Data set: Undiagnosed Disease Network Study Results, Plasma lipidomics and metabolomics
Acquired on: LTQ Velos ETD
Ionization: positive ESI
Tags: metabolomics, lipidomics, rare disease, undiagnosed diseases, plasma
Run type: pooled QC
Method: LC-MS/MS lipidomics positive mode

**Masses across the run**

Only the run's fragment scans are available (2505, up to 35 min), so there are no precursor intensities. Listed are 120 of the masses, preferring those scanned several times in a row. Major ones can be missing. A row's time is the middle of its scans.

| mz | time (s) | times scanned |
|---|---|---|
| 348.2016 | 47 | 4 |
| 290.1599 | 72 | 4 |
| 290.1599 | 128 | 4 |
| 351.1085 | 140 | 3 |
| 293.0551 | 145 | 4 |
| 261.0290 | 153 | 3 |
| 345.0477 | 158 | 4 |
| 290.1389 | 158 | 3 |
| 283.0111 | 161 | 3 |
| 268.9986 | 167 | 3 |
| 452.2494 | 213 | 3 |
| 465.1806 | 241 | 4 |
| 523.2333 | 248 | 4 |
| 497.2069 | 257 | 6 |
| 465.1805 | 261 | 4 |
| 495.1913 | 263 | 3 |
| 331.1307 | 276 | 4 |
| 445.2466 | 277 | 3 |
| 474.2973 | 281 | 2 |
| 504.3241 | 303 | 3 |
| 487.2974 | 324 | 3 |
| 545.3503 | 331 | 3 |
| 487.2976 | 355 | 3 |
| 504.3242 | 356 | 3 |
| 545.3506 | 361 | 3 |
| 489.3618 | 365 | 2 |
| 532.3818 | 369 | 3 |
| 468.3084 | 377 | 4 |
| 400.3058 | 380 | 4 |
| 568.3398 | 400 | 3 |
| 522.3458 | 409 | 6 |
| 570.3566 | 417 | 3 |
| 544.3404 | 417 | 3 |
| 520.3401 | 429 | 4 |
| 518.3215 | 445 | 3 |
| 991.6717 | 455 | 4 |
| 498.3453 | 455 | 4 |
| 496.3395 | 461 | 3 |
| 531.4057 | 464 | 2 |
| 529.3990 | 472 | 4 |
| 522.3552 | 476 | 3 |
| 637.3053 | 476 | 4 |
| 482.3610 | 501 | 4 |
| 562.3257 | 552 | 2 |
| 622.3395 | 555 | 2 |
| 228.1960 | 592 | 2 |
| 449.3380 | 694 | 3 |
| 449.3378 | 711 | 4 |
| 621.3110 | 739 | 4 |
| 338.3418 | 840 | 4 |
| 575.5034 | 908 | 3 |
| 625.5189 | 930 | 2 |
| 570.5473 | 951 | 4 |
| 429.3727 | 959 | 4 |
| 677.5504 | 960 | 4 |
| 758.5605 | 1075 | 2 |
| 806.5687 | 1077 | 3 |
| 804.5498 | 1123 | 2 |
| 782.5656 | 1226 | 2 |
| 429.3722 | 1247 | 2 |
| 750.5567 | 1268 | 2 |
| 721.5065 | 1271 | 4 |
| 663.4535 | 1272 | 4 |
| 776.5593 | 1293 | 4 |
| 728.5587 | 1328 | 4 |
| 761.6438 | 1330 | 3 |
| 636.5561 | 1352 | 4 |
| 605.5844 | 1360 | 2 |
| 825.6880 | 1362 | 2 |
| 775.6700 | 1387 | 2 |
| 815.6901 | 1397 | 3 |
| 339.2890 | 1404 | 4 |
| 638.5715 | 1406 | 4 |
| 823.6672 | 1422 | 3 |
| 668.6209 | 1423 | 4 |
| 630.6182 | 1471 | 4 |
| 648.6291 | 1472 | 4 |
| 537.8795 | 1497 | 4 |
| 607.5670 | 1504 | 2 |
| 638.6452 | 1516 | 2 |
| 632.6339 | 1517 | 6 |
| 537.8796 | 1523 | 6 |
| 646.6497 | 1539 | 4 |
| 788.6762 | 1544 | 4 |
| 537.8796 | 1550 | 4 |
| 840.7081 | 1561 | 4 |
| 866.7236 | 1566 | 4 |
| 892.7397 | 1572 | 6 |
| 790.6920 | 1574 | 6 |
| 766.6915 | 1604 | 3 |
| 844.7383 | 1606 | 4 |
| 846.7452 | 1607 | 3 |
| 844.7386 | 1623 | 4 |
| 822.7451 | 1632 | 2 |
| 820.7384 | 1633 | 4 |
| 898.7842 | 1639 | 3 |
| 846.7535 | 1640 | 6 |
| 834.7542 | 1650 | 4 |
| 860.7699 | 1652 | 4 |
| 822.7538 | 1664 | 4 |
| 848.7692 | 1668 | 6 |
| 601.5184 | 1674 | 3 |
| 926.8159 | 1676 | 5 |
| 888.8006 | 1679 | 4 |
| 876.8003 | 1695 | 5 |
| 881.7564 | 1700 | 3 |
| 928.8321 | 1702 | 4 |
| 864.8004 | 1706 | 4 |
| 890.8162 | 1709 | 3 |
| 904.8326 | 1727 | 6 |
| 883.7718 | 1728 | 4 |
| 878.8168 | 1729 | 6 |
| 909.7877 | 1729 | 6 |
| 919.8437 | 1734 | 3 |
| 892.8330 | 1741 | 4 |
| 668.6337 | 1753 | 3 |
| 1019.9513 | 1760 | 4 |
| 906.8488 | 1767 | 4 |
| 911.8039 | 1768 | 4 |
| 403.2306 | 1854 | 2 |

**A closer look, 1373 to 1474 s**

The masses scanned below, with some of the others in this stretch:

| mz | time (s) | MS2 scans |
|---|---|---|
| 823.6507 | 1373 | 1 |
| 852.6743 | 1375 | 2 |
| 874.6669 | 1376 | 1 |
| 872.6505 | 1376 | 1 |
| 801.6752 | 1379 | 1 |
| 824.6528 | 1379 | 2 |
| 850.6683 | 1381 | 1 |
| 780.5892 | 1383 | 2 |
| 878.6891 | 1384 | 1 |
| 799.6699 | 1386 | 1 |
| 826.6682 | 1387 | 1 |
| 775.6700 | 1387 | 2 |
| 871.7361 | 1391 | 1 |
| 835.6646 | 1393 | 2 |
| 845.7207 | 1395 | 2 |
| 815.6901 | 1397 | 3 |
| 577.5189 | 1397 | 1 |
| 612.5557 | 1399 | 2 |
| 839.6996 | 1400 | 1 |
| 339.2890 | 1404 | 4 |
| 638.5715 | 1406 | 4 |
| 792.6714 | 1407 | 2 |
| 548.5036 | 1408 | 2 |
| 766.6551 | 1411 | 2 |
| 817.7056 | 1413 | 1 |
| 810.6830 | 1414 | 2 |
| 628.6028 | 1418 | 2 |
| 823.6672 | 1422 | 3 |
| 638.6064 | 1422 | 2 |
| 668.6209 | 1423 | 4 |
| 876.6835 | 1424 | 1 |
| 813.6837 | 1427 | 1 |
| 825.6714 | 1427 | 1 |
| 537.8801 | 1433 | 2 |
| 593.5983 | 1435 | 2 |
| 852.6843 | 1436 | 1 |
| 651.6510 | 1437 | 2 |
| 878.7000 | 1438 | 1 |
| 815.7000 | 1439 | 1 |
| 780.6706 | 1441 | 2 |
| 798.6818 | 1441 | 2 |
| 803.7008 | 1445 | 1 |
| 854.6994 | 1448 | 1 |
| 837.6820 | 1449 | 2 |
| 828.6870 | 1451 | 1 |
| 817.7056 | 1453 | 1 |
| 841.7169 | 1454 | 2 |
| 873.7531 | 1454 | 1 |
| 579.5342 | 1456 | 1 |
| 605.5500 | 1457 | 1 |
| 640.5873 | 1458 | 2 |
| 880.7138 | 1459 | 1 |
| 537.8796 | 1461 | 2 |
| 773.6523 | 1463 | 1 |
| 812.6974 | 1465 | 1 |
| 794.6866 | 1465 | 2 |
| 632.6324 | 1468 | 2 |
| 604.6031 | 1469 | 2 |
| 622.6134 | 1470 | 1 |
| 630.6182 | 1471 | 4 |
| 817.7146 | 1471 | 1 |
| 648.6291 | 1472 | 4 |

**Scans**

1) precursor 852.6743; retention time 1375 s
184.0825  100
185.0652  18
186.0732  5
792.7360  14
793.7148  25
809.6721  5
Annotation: Tentative composition C50H93NO7P+. What was isolated is the M+2 isotope of that ion.

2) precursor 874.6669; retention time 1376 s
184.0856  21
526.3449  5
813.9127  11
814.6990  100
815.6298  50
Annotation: Tentative composition C52H93NO7P+. A better scan would help confirm this.

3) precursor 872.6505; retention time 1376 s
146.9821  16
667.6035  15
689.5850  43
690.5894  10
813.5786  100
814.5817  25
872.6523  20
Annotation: Ion C50H92NNaO7P+, likely [M+Na]+ of C50H92NO7P; structure open. Likely class: Glycerophospholipids.
Peak formulas, by exact mass:
- 146.9821 = C2H5NaO4P+
- 667.6035 = C45H79O3+
- 813.5786 = C47H83NaO7P+
- 872.6523 = C50H92NNaO7P+ (precursor)

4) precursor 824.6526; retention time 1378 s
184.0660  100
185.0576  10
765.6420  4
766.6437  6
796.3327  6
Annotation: Tentative composition C48H91NO7P+.

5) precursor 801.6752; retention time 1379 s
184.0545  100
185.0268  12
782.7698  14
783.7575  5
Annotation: Tentative composition C46H92N2O6P+. What was isolated is the M+2 isotope of that ion.

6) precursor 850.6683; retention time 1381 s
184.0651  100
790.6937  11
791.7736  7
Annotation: Probably PC 42:3, C50H94NO8P, as [M+H-H2O]+.

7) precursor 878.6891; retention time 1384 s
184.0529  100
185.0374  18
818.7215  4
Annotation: A weak lead: PC O-44:6, C52H94NO7P, [M+H]+. What was isolated is the M+2 isotope of that ion.

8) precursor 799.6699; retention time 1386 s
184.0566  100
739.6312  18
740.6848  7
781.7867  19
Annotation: Tentative composition C46H92N2O6P+. A better scan would help confirm this. Much of the strong signal is not assigned to this ion.

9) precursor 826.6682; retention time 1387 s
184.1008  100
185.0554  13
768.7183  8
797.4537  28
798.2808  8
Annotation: Tentative composition C48H93NO7P+. A better scan would help confirm this.

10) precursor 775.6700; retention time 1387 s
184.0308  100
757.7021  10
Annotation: Tentative composition C44H92N2O6P+. A better scan would help confirm this.

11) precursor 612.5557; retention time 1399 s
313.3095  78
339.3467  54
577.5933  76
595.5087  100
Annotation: Tentative composition C37H74NO5+.

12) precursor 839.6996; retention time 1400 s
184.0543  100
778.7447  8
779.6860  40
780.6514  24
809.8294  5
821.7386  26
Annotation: Composition C49H96N2O6P+; not identified further. A better scan would help confirm this. Much of the strong signal is not assigned to this ion.

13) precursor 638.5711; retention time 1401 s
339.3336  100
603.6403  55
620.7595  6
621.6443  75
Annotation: Tentative composition C39H76NO5+. A better scan would help confirm this. Much of the strong signal is not assigned to this ion.

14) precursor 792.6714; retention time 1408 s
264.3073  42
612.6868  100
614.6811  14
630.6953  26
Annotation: Tentative composition C48H90NO7+. A better scan would help confirm this. Much of the strong signal is not assigned to this ion.

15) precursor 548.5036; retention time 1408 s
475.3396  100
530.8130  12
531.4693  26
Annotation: Composition C35H66NO3+; not identified further. A better scan would help confirm this. Much of the strong signal is not assigned to this ion.

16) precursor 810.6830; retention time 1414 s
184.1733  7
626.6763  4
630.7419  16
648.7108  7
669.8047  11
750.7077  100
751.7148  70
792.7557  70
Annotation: Tentative composition C48H92NO8+. A better scan would help confirm this. Much of the strong signal is not assigned to this ion.

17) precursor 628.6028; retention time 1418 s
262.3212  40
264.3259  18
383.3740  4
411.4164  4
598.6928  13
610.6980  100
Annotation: Composition C42H78NO2+; not identified further. A better scan would help confirm this. Much of the strong signal is not assigned to this ion.

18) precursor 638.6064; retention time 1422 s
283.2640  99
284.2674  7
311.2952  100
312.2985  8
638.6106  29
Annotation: Tentative composition C40H80NO4+.
Peak formulas, by exact mass:
- 283.2640 = C18H35O2+
- 311.2952 = C20H39O2+
- 638.6106 = C40H80NO4+ (precursor)

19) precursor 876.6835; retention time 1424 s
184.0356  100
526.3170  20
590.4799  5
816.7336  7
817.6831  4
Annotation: Tentative composition C52H95NO7P+. A better scan would help confirm this.

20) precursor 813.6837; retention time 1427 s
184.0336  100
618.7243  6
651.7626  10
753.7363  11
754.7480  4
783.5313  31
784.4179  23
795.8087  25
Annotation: Tentative composition C47H94N2O6P+. A better scan would help confirm this. Much of the strong signal is not assigned to this ion.

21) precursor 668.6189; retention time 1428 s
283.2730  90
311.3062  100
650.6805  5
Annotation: Tentative composition C41H82NO5+. A better scan would help confirm this. Much of the strong signal is not assigned to this ion.

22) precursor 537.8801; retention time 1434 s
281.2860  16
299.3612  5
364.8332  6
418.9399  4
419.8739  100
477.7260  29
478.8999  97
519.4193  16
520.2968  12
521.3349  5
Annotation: Likely inorganic or metal-containing ion.

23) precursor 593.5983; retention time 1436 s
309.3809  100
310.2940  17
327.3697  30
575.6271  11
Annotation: Composition C38H77N2O2+; not identified further. A better scan would help confirm this. Much of the strong signal is not assigned to this ion.

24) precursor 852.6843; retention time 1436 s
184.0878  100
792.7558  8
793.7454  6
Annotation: A weak lead: PC O-42:4, C50H94NO7P, [M+H]+. A better scan would help confirm this.

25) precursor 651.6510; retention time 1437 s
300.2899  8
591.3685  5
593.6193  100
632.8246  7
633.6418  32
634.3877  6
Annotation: Likely inorganic or metal-containing ion. A better scan would help confirm this.

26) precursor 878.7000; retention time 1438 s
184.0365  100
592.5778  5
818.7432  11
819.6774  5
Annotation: Probably PC O-44:5, C52H96NO7P, as [M+H]+. A better scan would help confirm this.
Peak formulas, by exact mass:
- 184.0365 = C4H11NO5P+

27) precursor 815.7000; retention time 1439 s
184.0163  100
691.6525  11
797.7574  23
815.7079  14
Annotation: Probably PE-Cer 45:1;O2, C47H95N2O6P, as [M+H]+.
Peak formulas, by exact mass:
- 184.0163 = C7H7NO3P+
- 815.7079 = C47H96N2O6P+ (precursor)

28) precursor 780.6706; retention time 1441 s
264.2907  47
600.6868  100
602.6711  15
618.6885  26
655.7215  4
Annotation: Composition C47H90NO7+; not identified further. A better scan would help confirm this. Much of the strong signal is not assigned to this ion.

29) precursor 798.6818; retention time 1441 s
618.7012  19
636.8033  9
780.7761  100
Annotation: Composition C47H92NO8+; not identified further. A better scan would help confirm this. Much of the strong signal is not assigned to this ion.

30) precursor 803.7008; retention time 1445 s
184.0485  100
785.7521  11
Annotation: Tentative composition C46H96N2O6P+. A better scan would help confirm this.

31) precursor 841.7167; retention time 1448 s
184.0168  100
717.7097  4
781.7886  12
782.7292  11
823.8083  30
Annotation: Probably SM 44:2;O2, C49H97N2O6P, as [M+H]+. A better scan would help confirm this.
Peak formulas, by exact mass:
- 184.0168 = C7H7NO3P+

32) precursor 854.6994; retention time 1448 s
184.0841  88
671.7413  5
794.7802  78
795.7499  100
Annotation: Tentative composition C50H97NO7P+. A better scan would help confirm this. Much of the strong signal is not assigned to this ion.

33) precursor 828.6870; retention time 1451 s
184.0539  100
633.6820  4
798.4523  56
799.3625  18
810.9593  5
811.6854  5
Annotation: Tentative composition C48H95NO7P+. A better scan would help confirm this.

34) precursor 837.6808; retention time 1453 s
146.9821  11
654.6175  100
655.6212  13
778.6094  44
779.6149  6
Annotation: Probably SM 42:1;O2, C47H95N2O6P, as [M+Na]+.
Peak formulas, by exact mass:
- 146.9821 = C2H5NaO4P+
- 778.6094 = C44H86NNaO6P+

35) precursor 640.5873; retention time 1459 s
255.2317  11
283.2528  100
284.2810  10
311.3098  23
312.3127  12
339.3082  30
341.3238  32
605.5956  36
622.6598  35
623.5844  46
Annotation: Tentative composition C39H78NO5+. A better scan would help confirm this.

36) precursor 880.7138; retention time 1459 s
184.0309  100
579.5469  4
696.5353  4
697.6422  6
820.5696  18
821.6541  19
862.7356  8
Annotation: Probably PC O-44:4, C52H98NO7P, as [M+H]+. A better scan would help confirm this.
Peak formulas, by exact mass:
- 696.5353 = C40H75NO6P+

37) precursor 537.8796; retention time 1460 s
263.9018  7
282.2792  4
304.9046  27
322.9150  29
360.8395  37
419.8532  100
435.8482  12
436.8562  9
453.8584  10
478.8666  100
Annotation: Likely inorganic or metal-containing ion.

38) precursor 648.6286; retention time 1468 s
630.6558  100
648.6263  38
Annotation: Likely inorganic or metal-containing ion.

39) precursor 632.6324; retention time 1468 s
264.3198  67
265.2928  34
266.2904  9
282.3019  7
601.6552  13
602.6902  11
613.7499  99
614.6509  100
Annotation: Likely inorganic or metal-containing ion.

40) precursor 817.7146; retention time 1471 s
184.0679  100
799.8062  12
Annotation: Composition C47H98N2O6P+; not identified further.

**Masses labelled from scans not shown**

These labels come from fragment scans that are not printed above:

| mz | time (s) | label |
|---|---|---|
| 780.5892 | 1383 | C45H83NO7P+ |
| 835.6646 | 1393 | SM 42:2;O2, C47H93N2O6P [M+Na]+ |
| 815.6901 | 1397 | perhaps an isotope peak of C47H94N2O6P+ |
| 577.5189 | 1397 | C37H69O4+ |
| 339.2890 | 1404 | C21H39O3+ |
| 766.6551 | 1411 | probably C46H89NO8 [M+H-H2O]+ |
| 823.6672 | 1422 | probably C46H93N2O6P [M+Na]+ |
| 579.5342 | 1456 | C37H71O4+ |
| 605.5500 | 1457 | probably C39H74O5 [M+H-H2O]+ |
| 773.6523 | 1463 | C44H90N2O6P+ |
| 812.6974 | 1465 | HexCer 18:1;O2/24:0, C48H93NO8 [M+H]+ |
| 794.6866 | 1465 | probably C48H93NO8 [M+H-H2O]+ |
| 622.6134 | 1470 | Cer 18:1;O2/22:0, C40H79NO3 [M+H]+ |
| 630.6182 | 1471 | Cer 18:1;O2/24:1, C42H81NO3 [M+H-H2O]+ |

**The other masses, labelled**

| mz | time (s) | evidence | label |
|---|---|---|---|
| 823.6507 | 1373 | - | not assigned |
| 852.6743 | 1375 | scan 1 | perhaps an isotope peak of C50H93NO7P+ |
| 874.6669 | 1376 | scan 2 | tentatively C52H93NO7P+ |
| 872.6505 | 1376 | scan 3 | probably C50H92NO7P [M+Na]+ |
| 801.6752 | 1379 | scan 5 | perhaps an isotope peak of C46H92N2O6P+ |
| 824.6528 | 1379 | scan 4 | tentatively C48H91NO7P+ |
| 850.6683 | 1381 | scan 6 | likely PC 42:3, C50H94NO8P [M+H-H2O]+ |
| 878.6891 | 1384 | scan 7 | perhaps an isotope peak of C52H95NO7P+ |
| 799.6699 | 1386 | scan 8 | tentatively C46H92N2O6P+ (the spectrum may be mixed) |
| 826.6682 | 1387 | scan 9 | tentatively C48H93NO7P+ |
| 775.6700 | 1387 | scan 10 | tentatively C44H92N2O6P+ |
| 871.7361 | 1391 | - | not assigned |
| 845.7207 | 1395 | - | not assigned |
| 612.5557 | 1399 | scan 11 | tentatively C37H74NO5+ |
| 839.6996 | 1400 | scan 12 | probably C49H96N2O6P+ (the spectrum may be mixed) |
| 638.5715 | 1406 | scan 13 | tentatively C39H76NO5+ (the spectrum may be mixed) |
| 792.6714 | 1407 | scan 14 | tentatively C48H90NO7+ (the spectrum may be mixed) |
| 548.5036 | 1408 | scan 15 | probably C35H66NO3+ (the spectrum may be mixed) |
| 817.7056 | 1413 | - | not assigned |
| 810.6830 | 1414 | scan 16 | tentatively C48H92NO8+ (the spectrum may be mixed) |
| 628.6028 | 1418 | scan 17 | probably C42H78NO2+ (the spectrum may be mixed) |
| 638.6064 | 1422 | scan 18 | tentatively C40H80NO4+ |
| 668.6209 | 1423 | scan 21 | tentatively C41H82NO5+ (the spectrum may be mixed) |
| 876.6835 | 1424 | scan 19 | tentatively C52H95NO7P+ |
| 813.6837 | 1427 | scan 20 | tentatively C47H94N2O6P+ (the spectrum may be mixed) |
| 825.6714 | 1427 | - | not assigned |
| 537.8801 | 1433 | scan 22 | probably an inorganic or metal-containing ion |
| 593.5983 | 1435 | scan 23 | probably C38H77N2O2+ (the spectrum may be mixed) |
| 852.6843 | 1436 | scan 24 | tentatively PC O-42:4, C50H94NO7P [M+H]+ |
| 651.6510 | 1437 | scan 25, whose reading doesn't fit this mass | not assigned |
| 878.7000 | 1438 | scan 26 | likely PC O-44:5, C52H96NO7P [M+H]+ |
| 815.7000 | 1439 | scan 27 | likely PE-Cer 45:1;O2, C47H95N2O6P [M+H]+ |
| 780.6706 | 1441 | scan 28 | probably C47H90NO7+ (the spectrum may be mixed) |
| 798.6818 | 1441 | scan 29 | probably C47H92NO8+ (the spectrum may be mixed) |
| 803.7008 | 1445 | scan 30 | tentatively C46H96N2O6P+ |
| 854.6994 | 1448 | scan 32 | tentatively C50H97NO7P+ (the spectrum may be mixed) |
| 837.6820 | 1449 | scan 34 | likely SM 42:1;O2, C47H95N2O6P [M+Na]+ |
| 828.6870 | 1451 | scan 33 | tentatively C48H95NO7P+ |
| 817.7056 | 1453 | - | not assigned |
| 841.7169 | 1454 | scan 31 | likely SM 44:2;O2, C49H97N2O6P [M+H]+ |
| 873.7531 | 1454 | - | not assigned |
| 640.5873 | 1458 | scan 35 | tentatively C39H78NO5+ |
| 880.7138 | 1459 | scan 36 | likely PC O-44:4, C52H98NO7P [M+H]+ |
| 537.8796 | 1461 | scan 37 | probably an inorganic or metal-containing ion |
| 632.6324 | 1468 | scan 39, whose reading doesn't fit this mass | not assigned |
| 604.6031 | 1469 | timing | probably [M+H-H2O]+ of the molecule that gives 622.6134 (Cer 18:1;O2/22:0) |
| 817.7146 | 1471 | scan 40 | probably C47H98N2O6P+ |
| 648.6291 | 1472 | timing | probably [M+H]+ of the molecule that gives 630.6182 (Cer 18:1;O2/24:1) |

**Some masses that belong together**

- At 1470 s, 2 masses probably come from one molecule, Cer 18:1;O2/22:0 (C40H79NO3): 622.6134 [M+H]+ and 604.6031 [M+H-H2O]+.
- At 1471 s, 2 masses probably come from one molecule, Cer 18:1;O2/24:1 (C42H81NO3): 630.6182 [M+H-H2O]+ and 648.6291 [M+H]+.